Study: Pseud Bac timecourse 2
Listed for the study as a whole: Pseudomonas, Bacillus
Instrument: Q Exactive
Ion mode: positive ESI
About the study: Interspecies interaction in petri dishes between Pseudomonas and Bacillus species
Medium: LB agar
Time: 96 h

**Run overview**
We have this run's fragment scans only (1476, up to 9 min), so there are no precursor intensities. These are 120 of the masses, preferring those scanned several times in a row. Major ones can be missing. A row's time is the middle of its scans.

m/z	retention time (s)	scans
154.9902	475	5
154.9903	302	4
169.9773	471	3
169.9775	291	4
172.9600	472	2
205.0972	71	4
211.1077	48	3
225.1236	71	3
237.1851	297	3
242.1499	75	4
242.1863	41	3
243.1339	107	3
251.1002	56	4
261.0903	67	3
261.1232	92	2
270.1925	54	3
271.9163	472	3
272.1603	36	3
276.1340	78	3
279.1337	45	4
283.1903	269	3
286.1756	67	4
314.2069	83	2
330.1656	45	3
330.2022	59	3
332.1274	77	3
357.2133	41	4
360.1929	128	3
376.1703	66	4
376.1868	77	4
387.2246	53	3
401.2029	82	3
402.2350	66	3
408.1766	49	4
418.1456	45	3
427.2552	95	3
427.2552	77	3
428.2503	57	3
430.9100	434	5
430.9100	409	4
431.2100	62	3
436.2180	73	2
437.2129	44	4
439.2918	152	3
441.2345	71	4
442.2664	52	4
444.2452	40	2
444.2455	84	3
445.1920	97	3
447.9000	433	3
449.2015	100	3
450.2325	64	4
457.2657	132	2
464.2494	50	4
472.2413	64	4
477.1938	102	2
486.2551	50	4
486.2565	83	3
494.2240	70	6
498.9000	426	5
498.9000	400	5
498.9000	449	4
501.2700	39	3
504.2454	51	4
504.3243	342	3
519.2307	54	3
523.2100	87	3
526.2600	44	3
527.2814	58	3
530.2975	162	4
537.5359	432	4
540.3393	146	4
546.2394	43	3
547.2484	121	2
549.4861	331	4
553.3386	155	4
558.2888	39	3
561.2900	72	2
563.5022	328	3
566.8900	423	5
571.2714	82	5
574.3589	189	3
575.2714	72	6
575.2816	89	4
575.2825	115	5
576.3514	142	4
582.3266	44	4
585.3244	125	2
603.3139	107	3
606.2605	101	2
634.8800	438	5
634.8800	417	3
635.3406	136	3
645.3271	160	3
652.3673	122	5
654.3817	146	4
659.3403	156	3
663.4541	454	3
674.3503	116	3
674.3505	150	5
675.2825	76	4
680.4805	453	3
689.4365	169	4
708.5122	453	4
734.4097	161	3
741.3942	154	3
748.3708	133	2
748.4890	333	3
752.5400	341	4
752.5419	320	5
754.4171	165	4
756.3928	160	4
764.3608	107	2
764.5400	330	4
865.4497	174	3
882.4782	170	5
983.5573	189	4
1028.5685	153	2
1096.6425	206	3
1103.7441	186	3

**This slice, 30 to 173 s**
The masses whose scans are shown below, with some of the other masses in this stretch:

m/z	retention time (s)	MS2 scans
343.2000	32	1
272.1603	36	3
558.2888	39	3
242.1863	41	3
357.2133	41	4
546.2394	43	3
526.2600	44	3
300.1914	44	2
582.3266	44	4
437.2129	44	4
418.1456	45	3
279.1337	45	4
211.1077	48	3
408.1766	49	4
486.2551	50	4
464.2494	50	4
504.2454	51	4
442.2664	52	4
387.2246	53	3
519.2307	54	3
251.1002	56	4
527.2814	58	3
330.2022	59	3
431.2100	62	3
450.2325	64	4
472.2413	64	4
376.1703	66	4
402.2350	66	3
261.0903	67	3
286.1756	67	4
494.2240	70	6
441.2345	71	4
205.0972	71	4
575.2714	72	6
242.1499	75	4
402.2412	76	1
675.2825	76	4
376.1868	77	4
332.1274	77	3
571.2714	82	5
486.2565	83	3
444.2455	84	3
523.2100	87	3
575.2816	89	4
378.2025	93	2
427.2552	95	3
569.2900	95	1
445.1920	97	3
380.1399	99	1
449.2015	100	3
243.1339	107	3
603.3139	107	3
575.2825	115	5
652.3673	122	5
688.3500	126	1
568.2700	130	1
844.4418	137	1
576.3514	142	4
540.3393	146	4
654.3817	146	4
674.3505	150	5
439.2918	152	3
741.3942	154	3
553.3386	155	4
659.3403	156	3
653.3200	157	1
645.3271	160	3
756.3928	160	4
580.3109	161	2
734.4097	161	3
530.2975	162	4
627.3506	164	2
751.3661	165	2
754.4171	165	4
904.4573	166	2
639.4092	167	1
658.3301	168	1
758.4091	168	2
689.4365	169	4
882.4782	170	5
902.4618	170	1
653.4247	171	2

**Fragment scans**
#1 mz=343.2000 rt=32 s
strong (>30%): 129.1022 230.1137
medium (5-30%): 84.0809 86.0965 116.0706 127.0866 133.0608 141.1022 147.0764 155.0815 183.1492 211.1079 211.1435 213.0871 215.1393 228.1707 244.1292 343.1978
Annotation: C15H27N4O5+; most likely C15H26N4O5 as [M+H]+. No structure assigned.
Fragment ions: 343.1978: precursor | 244.1292: C10H18N3O4+ loss of C5H9NO | 230.1137: C9H16N3O4+ | 228.1707: C11H22N3O2+ | 215.1393: C10H19N2O3+ | 213.0871: C9H13N2O4+ | 211.1435: C11H19N2O2+ | 211.1079: C10H15N2O3+ | 183.1492: C10H19N2O+ | 155.0815: C7H11N2O2+ | 147.0764: C5H11N2O3+ | 141.1022: C7H13N2O+ | 133.0608: C4H9N2O3+ | 129.1022: C6H13N2O+ | 127.0866: C6H11N2O+ | 116.0706: C5H10NO2+ | 86.0965: C5H12N+ | 84.0809: C5H10N+

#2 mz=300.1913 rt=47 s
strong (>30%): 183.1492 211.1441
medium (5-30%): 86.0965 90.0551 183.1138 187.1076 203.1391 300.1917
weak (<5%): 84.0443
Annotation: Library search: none. Tentative formulas, best first: C14H26N3O4+ 0.33. Low-mass fragments fit 90.0551 C3H8NO2+, 86.0965 C5H12N+. Often a marker: 86.0965 (leucine or isoleucine immonium); isomers are possible.

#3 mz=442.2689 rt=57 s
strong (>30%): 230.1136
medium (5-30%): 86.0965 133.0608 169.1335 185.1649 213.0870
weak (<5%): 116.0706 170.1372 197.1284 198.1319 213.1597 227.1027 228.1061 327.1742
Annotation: Best ion formula, uncertain: C25H36N3O4+. This spectrum alone may not be enough to confirm it.
Fragment ions: 230.1136: C9H16N3O4+ | 213.0870: C9H13N2O4+ | 185.1649: C10H21N2O+ | 169.1335: C9H17N2O+ | 133.0608: C4H9N2O3+ | 86.0965: C5H12N+

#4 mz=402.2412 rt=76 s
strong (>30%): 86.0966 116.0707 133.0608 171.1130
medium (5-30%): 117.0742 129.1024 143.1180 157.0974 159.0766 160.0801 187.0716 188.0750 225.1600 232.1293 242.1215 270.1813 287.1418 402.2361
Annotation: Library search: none. Tentative formulas, best first: C19H36N3O4S+ 0.08. Low-mass fragments fit 171.1130 C8H15N2O2+, 159.0766 C6H11N2O3+, 157.0974 C7H13N2O2+, 143.1180 C7H15N2O+, 129.1024 C6H13N2O+, 116.0707 C5H10NO2+, 86.0966 C5H12N+. Often a marker: 86.0966 (leucine or isoleucine immonium); isomers are possible.

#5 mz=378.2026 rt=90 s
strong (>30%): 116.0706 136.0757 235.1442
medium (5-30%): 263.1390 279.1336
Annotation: C19H28N3O5+; most likely C19H27N3O5 as [M+H]+. No structure assigned. Class: Carboxylic acids and derivatives.
Fragment ions: 279.1336: C14H19N2O4+ loss of C5H9NO | 263.1390: C14H19N2O3+ | 235.1442: C13H19N2O2+ | 136.0757: C8H10NO+ | 116.0706: C5H10NO2+
Candidates for C19H27N3O5 [M+H]+, with the chance of each: 0.27 Val-Tyr-Pro, CC(C)C(N)C(=O)NC(Cc1ccc(O)cc1)C(=O)N1CCCC1C(=O)O | 0.20 Tyr-Val-Pro, CC(C)C(NC(=O)C(N)Cc1ccc(O)cc1)C(=O)N1CCCC1C(=O)O | 0.53 other

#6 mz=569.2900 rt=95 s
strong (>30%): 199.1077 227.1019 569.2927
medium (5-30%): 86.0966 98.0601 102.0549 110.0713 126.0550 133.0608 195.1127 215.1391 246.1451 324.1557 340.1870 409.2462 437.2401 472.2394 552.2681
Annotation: C25H41N6O9+; most likely C25H40N6O9 as [M+H]+. No structure assigned. Class: Polypeptides.
Fragment ions: 569.2927: precursor | 552.2681: C25H38N5O9+ loss of NH3 | 472.2394: C20H34N5O8+ loss of C5H7NO | 437.2401: C21H33N4O6+ | 340.1870: C16H26N3O5+ | 324.1557: C15H22N3O5+ | 246.1451: C10H20N3O4+ | 227.1019: C10H15N2O4+ | 215.1391: C10H19N2O3+ | 199.1077: C9H15N2O3+ | 195.1127: C10H15N2O2+ | 133.0608: C4H9N2O3+ | 126.0550: C6H8NO2+ | 110.0713: C5H8N3+ | 102.0549: C4H8NO2+ | 98.0601: C5H8NO+ | 86.0966: C5H12N+
Candidates for C25H40N6O9 [M+H]+, with the chance of each: 0.20 CCC(C)C(NC(=O)C(CCC(=O)O)NC(=O)C1CCCN1C(=O)C1CCCN1)C(=O)NC(CC(N)=O)C(=O)O | 0.04 CC(C)CC(NC(=O)C(CCC(=O)O)NC(=O)C1CCCN1C(=O)C1CCCN1)C(=O)NC(CC(N)=O)C(=O)O (in silico) | 0.76 other

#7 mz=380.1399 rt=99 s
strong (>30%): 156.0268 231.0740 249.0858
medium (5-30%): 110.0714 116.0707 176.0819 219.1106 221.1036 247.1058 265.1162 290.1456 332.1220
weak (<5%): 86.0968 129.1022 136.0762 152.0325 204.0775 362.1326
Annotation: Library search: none. No confident formula. Low-mass fragments fit 116.0707 C5H10NO2+, 110.0714 C5H8N3+.

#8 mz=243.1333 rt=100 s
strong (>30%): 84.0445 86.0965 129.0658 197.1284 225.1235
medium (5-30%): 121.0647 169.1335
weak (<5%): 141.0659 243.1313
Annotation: C11H19N2O4+; most likely C11H18N2O4 as [M+H]+. No structure assigned. Class: Carboxylic acids and derivatives.
Fragment ions: 243.1313: precursor | 225.1235: C11H17N2O3+ loss of H2O | 197.1284: C10H17N2O2+ loss of CH2O2 | 169.1335: C9H17N2O+ loss of C2H2O3 | 129.0658: C5H9N2O2+ | 121.0647: C8H9O+ | 86.0965: C5H12N+ | 84.0445: C4H6NO+
Candidates for C11H18N2O4 [M+H]+, with the chance of each: 0.06 3-(5-butan-2-yl-3,6-dioxopiperazin-2-yl)propanoic acid, CCC(C)C1NC(=O)C(CCC(=O)O)NC1=O | 0.06 PyroglutamylIsoleucine, CCC(C)C(NC(=O)C1CCC(=O)N1)C(=O)O | 0.05 Pyroglutamylleucine, CC(C)CC(NC(=O)C1CCC(=O)N1)C(=O)O | 0.83 other

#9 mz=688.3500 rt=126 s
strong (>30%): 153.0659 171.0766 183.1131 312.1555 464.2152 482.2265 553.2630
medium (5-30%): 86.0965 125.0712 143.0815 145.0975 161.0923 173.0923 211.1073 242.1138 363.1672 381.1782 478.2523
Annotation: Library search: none. No confident formula. Low-mass fragments fit 173.0923 C7H13N2O3+, 171.0766 C7H11N2O3+, 161.0923 C6H13N2O3+, 153.0659 C7H9N2O2+, 145.0975 C6H13N2O2+, 143.0815 C6H11N2O2+, 125.0712 C6H9N2O+, 86.0965 C5H12N+. Often a marker: 86.0965 (leucine or isoleucine immonium); isomers are possible.

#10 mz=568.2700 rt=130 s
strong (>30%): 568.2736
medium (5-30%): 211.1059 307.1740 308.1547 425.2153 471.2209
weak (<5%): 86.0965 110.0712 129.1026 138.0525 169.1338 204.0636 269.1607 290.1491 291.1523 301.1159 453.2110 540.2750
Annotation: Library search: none. No confident formula. Low-mass fragments fit 129.1026 C6H13N2O+, 110.0712 C5H8N3+, 86.0965 C5H12N+. Often a marker: 110.0712 (histidine immonium), 86.0965 (leucine or isoleucine immonium); isomers are possible.

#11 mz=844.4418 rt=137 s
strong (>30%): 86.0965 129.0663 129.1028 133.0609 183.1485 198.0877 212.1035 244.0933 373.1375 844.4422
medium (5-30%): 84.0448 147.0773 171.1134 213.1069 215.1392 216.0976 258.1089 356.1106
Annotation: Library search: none. No confident formula. Low-mass fragments fit 171.1134 C8H15N2O2+, 129.1028 C6H13N2O+, 129.0663 C5H9N2O2+, 86.0965 C5H12N+, 84.0448 C4H6NO+. Often a marker: 86.0965 (leucine or isoleucine immonium), 84.0448 (glutamate or glutamine fragment); isomers are possible.

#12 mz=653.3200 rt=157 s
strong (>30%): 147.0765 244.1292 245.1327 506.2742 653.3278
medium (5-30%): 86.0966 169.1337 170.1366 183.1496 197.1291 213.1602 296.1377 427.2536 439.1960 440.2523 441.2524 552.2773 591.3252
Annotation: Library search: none. No confident formula. Low-mass fragments fit 169.1337 C9H17N2O+, 147.0765 C5H11N2O3+, 86.0966 C5H12N+.

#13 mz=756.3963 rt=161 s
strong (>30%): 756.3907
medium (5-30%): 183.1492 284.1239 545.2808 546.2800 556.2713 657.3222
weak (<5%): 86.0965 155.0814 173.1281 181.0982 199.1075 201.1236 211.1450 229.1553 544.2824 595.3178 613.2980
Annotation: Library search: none. No confident formula. Low-mass fragments fit 155.0814 C7H11N2O2+, 86.0965 C5H12N+.

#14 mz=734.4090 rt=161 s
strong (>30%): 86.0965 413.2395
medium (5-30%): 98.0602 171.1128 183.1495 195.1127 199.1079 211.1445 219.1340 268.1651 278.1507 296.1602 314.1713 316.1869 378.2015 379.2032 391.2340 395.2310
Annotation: Best ion formula, uncertain: C35H56N7O10+.
Fragment ions: 379.2032: C23H27N2O3+ | 316.1869: C14H26N3O5+ | 314.1713: C14H24N3O5+ | 296.1602: C14H22N3O4+ | 278.1507: C14H20N3O3+ | 268.1651: C13H22N3O3+ | 219.1340: C9H19N2O4+ | 211.1445: C11H19N2O2+ | 199.1079: C9H15N2O3+ | 195.1127: C10H15N2O2+ | 183.1495: C10H19N2O+ | 171.1128: C8H15N2O2+ | 98.0602: C5H8NO+ | 86.0965: C5H12N+

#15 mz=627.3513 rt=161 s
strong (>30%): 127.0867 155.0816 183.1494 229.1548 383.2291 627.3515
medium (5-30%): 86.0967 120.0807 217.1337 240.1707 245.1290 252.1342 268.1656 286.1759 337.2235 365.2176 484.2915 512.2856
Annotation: Likely Isoleucine, L-prolyl-phenylalanyl-prolylglycyl-prolyl-, CCC(C)C(NC(=O)C1CCCN1C(=O)CNC(=O)C1CCCN1C(=O)C(Cc1ccccc1)NC(=O)C1CCCN1)C(=O)O or a close isomer (C32H46N6O7, [M+H]+). Class: Polypeptides.
Fragment ions: 627.3515: precursor | 512.2856: C27H38N5O5+ | 484.2915: C26H38N5O4+ | 383.2291: C18H31N4O5+ | 365.2176: C18H29N4O4+ | 286.1759: C13H24N3O4+ | 268.1656: C13H22N3O3+ | 252.1342: C12H18N3O3+ | 245.1290: C14H17N2O2+ | 240.1707: C12H22N3O2+ | 229.1548: C11H21N2O3+ | 217.1337: C13H17N2O+ | 183.1494: C10H19N2O+ | 155.0816: C7H11N2O2+ | 127.0867: C6H11N2O+ | 120.0807: C8H10N+ | 86.0967: C5H12N+

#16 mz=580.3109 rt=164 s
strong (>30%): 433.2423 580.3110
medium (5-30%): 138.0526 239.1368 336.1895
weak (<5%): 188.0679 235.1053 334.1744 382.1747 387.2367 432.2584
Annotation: Likely CC(C)C(N)C(=O)NC(C(=O)N1CCCC1C(=O)N1CCCC1C(=O)NC(Cc1ccccc1)C(=O)O)C(C)C or a close isomer (C29H43N5O6, [M+Na]+).
Fragment ions: 580.3110: precursor | 433.2423: C20H34N4NaO5+ | 387.2367: C19H32N4NaO3+ | 382.1747: C19H25N3NaO4+ | 336.1895: C15H27N3NaO4+ | 239.1368: C10H20N2NaO3+ | 235.1053: C10H16N2NaO3+ | 138.0526: C5H9NNaO2+

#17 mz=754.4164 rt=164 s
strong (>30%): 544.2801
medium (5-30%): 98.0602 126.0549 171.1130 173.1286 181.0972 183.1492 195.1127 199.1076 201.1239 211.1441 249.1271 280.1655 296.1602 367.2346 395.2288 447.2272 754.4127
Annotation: C35H60N7O9S+; most likely C35H59N7O9S as [M+H]+. No structure assigned.
Fragment ions: 754.4127: precursor | 447.2272: C19H35N4O6S+ | 367.2346: C18H31N4O4+ | 296.1602: C14H22N3O4+ | 280.1655: C14H22N3O3+ | 211.1441: C11H19N2O2+ | 201.1239: C9H17N2O3+ | 199.1076: C9H15N2O3+ | 195.1127: C10H15N2O2+ | 183.1492: C10H19N2O+ | 181.0972: C9H13N2O2+ | 173.1286: C8H17N2O2+ | 171.1130: C8H15N2O2+ | 126.0549: C6H8NO2+ | 98.0602: C5H8NO+
Candidates for C35H59N7O9S [M+H]+, with the chance of each: 0.11 CCC(C)C(NC(=O)C1CCCN1)C(=O)N1CCCC1C(=O)N1CCCC1C(=O)NC(C(=O)NC(C(=O)NC(CCSC)C(=O)O)C(C)C)C(C)O (in silico) | 0.89 other

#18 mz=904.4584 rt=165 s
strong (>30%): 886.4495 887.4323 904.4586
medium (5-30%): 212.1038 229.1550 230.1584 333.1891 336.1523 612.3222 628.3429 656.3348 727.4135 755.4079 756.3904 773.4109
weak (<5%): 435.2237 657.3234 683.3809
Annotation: Best ion formula, uncertain: C42H66N9O11S+. This scan alone may not settle the call.
Fragment ions: 904.4586: precursor | 887.4323: C42H63N8O11S+ loss of NH3 | 886.4495: C42H64N9O10S+ loss of H2O | 230.1584: C12H24NOS+ | 229.1550: C11H21N2O3+

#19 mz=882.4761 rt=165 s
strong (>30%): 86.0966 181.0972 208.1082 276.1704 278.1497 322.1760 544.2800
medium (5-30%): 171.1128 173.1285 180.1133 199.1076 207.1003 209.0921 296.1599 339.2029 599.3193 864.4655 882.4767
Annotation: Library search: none. No confident formula. Precursor loses H2O to 864.4655. Low-mass fragments fit 173.1285 C8H17N2O2+, 171.1128 C8H15N2O2+, 86.0966 C5H12N+. Often a marker: 86.0966 (leucine or isoleucine immonium); isomers are possible.

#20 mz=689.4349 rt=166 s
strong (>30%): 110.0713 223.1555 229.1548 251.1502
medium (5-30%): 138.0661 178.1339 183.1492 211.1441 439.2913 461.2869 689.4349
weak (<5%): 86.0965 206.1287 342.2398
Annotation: Tentatively CC(C)CC(NC(=O)C1CCCN1C(=O)C(CC(C)C)NC(=O)C1CCCN1C(=O)C(CC(C)C)NC(=O)C(N)Cc1cnc[nH]1)C(=O)O or a related isomer (C34H56N8O7, [M+H]+).
Fragment ions: 689.4349: precursor | 461.2869: C23H37N6O4+ | 439.2913: C22H39N4O5+ | 251.1502: C12H19N4O2+ | 229.1548: C11H21N2O3+ | 223.1555: C11H19N4O+ | 211.1441: C11H19N2O2+ | 206.1287: C11H16N3O+ | 183.1492: C10H19N2O+ | 178.1339: C10H16N3+ | 138.0661: C6H8N3O+ | 110.0713: C5H8N3+ | 86.0965: C5H12N+
Candidates for C34H56N8O7 [M+H]+, with the chance of each: 0.31 CC(C)CC(NC(=O)C1CCCN1C(=O)C(CC(C)C)NC(=O)C1CCCN1C(=O)C(CC(C)C)NC(=O)C(N)Cc1cnc[nH]1)C(=O)O | 0.04 CC(C)CC(N)C(=O)NC(Cc1cnc[nH]1)C(=O)NC(CC(C)C)C(=O)N1CCCC1C(=O)NC(CC(C)C)C(=O)N1CCCC1C(=O)O | 0.65 other

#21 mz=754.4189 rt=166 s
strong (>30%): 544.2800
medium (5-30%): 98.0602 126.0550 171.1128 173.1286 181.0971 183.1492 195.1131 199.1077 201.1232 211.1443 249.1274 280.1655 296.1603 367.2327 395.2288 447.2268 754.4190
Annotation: C35H60N7O9S+; most likely C35H59N7O9S as [M+H]+. No structure assigned.
Fragment ions: 754.4190: precursor | 447.2268: C19H35N4O6S+ | 367.2327: C17H35O8+ | 296.1603: C14H22N3O4+ | 280.1655: C14H22N3O3+ | 211.1443: C11H19N2O2+ | 201.1232: C9H17N2O3+ | 199.1077: C9H15N2O3+ | 195.1131: C10H15N2O2+ | 183.1492: C10H19N2O+ | 181.0971: C9H13N2O2+ | 173.1286: C8H17N2O2+ | 171.1128: C8H15N2O2+ | 126.0550: C6H8NO2+ | 98.0602: C5H8NO+
Candidates for C35H59N7O9S [M+H]+, with the chance of each: 0.11 CCC(C)C(NC(=O)C1CCCN1)C(=O)N1CCCC1C(=O)N1CCCC1C(=O)NC(C(=O)NC(C(=O)NC(CCSC)C(=O)O)C(C)C)C(C)O (in silico) | 0.89 other

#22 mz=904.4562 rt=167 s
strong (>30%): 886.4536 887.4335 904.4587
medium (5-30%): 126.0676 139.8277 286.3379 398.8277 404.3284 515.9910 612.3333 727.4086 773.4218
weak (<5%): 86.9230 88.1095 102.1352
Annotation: Best ion formula, uncertain: C42H66N9O11S+. This scan alone may not settle the call.
Fragment ions: 904.4587: precursor | 887.4335: C42H63N8O11S+ loss of NH3

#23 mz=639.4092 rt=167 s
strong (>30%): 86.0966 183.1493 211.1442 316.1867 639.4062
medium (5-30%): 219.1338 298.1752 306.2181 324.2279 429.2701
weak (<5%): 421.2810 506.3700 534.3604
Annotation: C31H55N6O8+; most likely C31H54N6O8 as [M+H]+. No structure assigned. Class: Polypeptides.
Fragment ions: 639.4062: precursor | 429.2701: C20H37N4O6+ | 324.2279: C17H30N3O3+ | 316.1867: C14H26N3O5+ | 306.2181: C17H28N3O2+ | 219.1338: C9H19N2O4+ | 211.1442: C11H19N2O2+ | 183.1493: C10H19N2O+ | 86.0966: C5H12N+

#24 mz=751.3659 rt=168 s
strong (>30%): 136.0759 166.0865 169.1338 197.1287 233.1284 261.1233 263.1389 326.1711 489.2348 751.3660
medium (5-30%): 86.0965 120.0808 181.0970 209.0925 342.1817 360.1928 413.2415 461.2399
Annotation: Likely CC(C)C(NC(=O)C1CCCN1C(=O)C(N)Cc1ccc(O)cc1)C(=O)NC(CCC(=O)O)C(=O)N1CCCC1C(=O)NC(Cc1ccccc1)C(=O)O or a close isomer (C38H50N6O10, [M+H]+). Class: Carboxylic acids and derivatives.
Fragment ions: 751.3660: precursor | 489.2348: C24H33N4O7+ | 360.1928: C19H26N3O4+ | 342.1817: C19H24N3O3+ | 326.1711: C15H24N3O5+ | 263.1389: C14H19N2O3+ | 261.1233: C14H17N2O3+ | 233.1284: C13H17N2O2+ | 209.0925: C10H13N2O3+ | 197.1287: C10H17N2O2+ | 181.0970: C9H13N2O2+ | 169.1338: C9H17N2O+ | 166.0865: C9H12NO2+ | 136.0759: C8H10NO+ | 120.0808: C8H10N+ | 86.0965: C5H12N+

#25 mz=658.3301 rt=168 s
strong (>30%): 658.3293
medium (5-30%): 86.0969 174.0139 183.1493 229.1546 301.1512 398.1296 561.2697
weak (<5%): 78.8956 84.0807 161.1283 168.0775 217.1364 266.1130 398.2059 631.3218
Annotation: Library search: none. No confident formula. Low-mass fragments fit 161.1283 C7H17N2O2+, 86.0969 C5H12N+, 84.0807 C5H10N+. Often a marker: 86.0969 (leucine or isoleucine immonium); isomers are possible.

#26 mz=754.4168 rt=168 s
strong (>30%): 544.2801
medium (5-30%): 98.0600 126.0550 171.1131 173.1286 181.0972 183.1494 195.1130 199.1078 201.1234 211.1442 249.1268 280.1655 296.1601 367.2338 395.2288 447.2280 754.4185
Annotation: C35H60N7O9S+; most likely C35H59N7O9S as [M+H]+. No structure assigned.
Fragment ions: 754.4185: precursor | 447.2280: C19H35N4O6S+ | 296.1601: C14H22N3O4+ | 280.1655: C14H22N3O3+ | 211.1442: C11H19N2O2+ | 201.1234: C9H17N2O3+ | 199.1078: C9H15N2O3+ | 195.1130: C10H15N2O2+ | 183.1494: C10H19N2O+ | 181.0972: C9H13N2O2+ | 173.1286: C8H17N2O2+ | 171.1131: C8H15N2O2+ | 126.0550: C6H8NO2+ | 98.0600: C5H8NO+
Candidates for C35H59N7O9S [M+H]+, with the chance of each: 0.11 CCC(C)C(NC(=O)C1CCCN1)C(=O)N1CCCC1C(=O)N1CCCC1C(=O)NC(C(=O)NC(C(=O)NC(CCSC)C(=O)O)C(C)C)C(C)O (in silico) | 0.89 other

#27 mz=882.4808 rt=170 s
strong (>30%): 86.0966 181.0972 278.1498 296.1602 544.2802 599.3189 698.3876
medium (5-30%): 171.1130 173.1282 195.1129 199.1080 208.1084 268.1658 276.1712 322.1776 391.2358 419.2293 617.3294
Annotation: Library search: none. No confident formula. Low-mass fragments fit 171.1130 C8H15N2O2+, 86.0966 C5H12N+. Often a marker: 86.0966 (leucine or isoleucine immonium); isomers are possible.

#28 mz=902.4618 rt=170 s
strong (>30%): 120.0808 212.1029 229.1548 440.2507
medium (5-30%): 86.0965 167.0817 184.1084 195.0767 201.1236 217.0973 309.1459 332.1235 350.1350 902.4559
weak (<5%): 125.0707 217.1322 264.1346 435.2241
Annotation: The ion is C42H64N9O13+. Class: Peptidomimetics.
Fragment ions: 902.4559: precursor | 332.1235: C16H18N3O5+ | 229.1548: C11H21N2O3+ | 217.0973: C12H13N2O2+ | 212.1029: C9H14N3O3+ | 201.1236: C9H17N2O3+ | 195.0767: C9H11N2O3+ | 184.1084: C8H14N3O2+ | 167.0817: C8H11N2O2+ | 120.0808: C8H10N+ | 86.0965: C5H12N+

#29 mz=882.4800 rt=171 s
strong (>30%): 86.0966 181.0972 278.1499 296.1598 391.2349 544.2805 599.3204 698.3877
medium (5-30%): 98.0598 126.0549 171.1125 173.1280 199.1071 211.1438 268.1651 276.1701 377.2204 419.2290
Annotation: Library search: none. No confident formula. Low-mass fragments fit 126.0549 C6H8NO2+, 98.0598 C5H8NO+, 86.0966 C5H12N+. Often a marker: 86.0966 (leucine or isoleucine immonium); isomers are possible.

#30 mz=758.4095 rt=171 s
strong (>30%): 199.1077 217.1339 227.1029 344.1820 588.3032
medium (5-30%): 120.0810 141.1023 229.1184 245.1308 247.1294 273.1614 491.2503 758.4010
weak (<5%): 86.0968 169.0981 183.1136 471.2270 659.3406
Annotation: C37H56N7O10+; most likely C37H55N7O10 as [M+H]+. No structure assigned.
Fragment ions: 758.4010: precursor | 659.3406: C32H47N6O9+ loss of C5H9NO | 588.3032: C29H42N5O8+ | 491.2503: C24H35N4O7+ | 229.1184: C10H17N2O4+ | 227.1029: C10H15N2O4+ | 217.1339: C13H17N2O+ | 199.1077: C9H15N2O3+ | 183.1136: C9H15N2O2+ | 169.0981: C8H13N2O2+ | 141.1023: C7H13N2O+ | 120.0810: C8H10N+ | 86.0968: C5H12N+
Candidates for C37H55N7O10 [M+H]+, with the chance of each: 0.15 CC(NC(=O)C(N)C(C)C)C(=O)N1CCCC1C(=O)NC(Cc1ccccc1)C(=O)N1CCCC1C(=O)NC(CCC(=O)O)C(=O)NC(C(=O)O)C(C)C (in silico) | 0.85 other

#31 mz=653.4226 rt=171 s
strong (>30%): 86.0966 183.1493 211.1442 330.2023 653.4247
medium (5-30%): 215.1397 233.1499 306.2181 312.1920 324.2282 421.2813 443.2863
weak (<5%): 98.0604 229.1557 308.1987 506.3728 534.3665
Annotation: C32H57N6O8+; most likely C32H56N6O8 as [M+H]+. No structure assigned. Class: Polypeptides.
Fragment ions: 653.4247: precursor | 534.3665: C28H48N5O5+ | 443.2863: C21H39N4O6+ | 330.2023: C15H28N3O5+ | 324.2282: C17H30N3O3+ | 312.1920: C15H26N3O4+ | 306.2181: C17H28N3O2+ | 233.1499: C10H21N2O4+ | 215.1397: C10H19N2O3+ | 211.1442: C11H19N2O2+ | 183.1493: C10H19N2O+ | 86.0966: C5H12N+

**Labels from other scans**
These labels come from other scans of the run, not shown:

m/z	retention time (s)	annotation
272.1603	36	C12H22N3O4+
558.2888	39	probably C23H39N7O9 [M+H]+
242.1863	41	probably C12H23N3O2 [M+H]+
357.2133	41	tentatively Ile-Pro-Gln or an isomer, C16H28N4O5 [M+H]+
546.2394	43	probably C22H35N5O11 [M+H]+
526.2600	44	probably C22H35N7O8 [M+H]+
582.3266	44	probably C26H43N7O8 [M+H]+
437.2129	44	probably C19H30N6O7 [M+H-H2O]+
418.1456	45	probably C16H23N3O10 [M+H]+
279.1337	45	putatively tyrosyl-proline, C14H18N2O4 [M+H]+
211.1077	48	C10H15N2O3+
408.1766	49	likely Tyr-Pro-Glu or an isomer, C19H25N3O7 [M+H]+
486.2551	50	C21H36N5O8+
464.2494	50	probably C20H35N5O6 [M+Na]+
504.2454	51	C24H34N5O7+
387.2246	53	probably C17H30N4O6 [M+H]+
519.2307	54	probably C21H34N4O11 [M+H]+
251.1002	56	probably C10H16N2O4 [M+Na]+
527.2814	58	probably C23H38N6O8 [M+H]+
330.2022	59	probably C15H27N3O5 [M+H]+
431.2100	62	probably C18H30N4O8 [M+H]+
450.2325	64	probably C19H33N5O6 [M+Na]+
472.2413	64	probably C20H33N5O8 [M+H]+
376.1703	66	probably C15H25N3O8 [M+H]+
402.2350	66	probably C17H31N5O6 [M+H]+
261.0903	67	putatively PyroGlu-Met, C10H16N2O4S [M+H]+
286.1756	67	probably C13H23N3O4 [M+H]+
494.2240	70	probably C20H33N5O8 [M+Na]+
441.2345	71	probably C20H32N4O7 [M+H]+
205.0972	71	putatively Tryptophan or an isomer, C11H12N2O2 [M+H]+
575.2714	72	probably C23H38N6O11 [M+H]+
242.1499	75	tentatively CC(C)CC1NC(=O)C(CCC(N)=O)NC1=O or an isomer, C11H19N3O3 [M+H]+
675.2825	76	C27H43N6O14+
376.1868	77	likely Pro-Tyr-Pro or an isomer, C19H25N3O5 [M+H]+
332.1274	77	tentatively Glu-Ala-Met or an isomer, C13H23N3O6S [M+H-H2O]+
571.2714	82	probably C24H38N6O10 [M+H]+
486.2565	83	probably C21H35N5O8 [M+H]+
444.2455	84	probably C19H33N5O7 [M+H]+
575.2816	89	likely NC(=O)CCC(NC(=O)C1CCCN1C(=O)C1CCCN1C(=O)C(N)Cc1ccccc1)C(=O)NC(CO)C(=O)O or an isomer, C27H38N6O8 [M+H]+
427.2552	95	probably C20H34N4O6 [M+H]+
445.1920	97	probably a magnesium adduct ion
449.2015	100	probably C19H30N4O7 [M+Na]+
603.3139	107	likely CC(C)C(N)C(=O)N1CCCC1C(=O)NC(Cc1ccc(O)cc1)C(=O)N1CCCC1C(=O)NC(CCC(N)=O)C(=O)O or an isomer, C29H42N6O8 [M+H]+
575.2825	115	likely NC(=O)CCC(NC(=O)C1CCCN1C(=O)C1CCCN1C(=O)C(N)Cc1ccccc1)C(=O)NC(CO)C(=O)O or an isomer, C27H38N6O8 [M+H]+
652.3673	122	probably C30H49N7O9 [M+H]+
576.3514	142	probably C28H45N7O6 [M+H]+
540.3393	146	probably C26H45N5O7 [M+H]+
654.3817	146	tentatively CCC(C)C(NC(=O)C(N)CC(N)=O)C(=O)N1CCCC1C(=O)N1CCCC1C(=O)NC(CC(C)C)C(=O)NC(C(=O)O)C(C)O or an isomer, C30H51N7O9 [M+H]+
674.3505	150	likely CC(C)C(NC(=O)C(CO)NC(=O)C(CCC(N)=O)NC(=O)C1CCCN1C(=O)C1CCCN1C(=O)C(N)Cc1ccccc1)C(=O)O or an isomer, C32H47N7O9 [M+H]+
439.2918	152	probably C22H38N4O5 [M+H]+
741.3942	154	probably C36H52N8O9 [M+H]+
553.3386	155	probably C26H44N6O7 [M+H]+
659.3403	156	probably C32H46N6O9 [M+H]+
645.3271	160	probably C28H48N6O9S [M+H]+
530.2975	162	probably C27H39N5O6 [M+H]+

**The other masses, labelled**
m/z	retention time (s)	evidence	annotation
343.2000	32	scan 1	probably C15H26N4O5 [M+H]+
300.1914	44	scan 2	no label
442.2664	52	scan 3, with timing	tentatively C25H36N3O4+, though it may just be [M+H]+ of the molecule that gives 464.2494 (C20H35N5O6)
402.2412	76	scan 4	no label
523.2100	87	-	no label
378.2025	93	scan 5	probably C19H27N3O5 [M+H]+
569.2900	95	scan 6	probably C25H40N6O9 [M+H]+
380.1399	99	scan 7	no label
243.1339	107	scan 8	probably C11H18N2O4 [M+H]+
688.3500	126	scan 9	no label
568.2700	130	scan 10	no label
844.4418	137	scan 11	no label
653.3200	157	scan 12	no label
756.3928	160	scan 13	no label
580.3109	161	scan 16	likely CC(C)C(N)C(=O)NC(C(=O)N1CCCC1C(=O)N1CCCC1C(=O)NC(Cc1ccccc1)C(=O)O)C(C)C or an isomer, C29H43N5O6 [M+Na]+
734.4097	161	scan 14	tentatively C35H56N7O10+
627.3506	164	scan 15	likely Isoleucine, L-prolyl-phenylalanyl-prolylglycyl-prolyl- or an isomer, C32H46N6O7 [M+H]+
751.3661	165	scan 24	likely CC(C)C(NC(=O)C1CCCN1C(=O)C(N)Cc1ccc(O)cc1)C(=O)NC(CCC(=O)O)C(=O)N1CCCC1C(=O)NC(Cc1ccccc1)C(=O)O or an isomer, C38H50N6O10 [M+H]+
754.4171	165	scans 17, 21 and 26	probably C35H59N7O9S [M+H]+
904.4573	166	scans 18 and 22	tentatively C42H66N9O11S+
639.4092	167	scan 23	probably C31H54N6O8 [M+H]+
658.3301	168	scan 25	no label
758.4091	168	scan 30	probably C37H55N7O10 [M+H]+
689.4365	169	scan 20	tentatively CC(C)CC(NC(=O)C1CCCN1C(=O)C(CC(C)C)NC(=O)C1CCCN1C(=O)C(CC(C)C)NC(=O)C(N)Cc1cnc[nH]1)C(=O)O or an isomer, C34H56N8O7 [M+H]+
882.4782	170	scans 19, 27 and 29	no label
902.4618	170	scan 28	C42H64N9O13+
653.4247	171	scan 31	probably C32H56N6O8 [M+H]+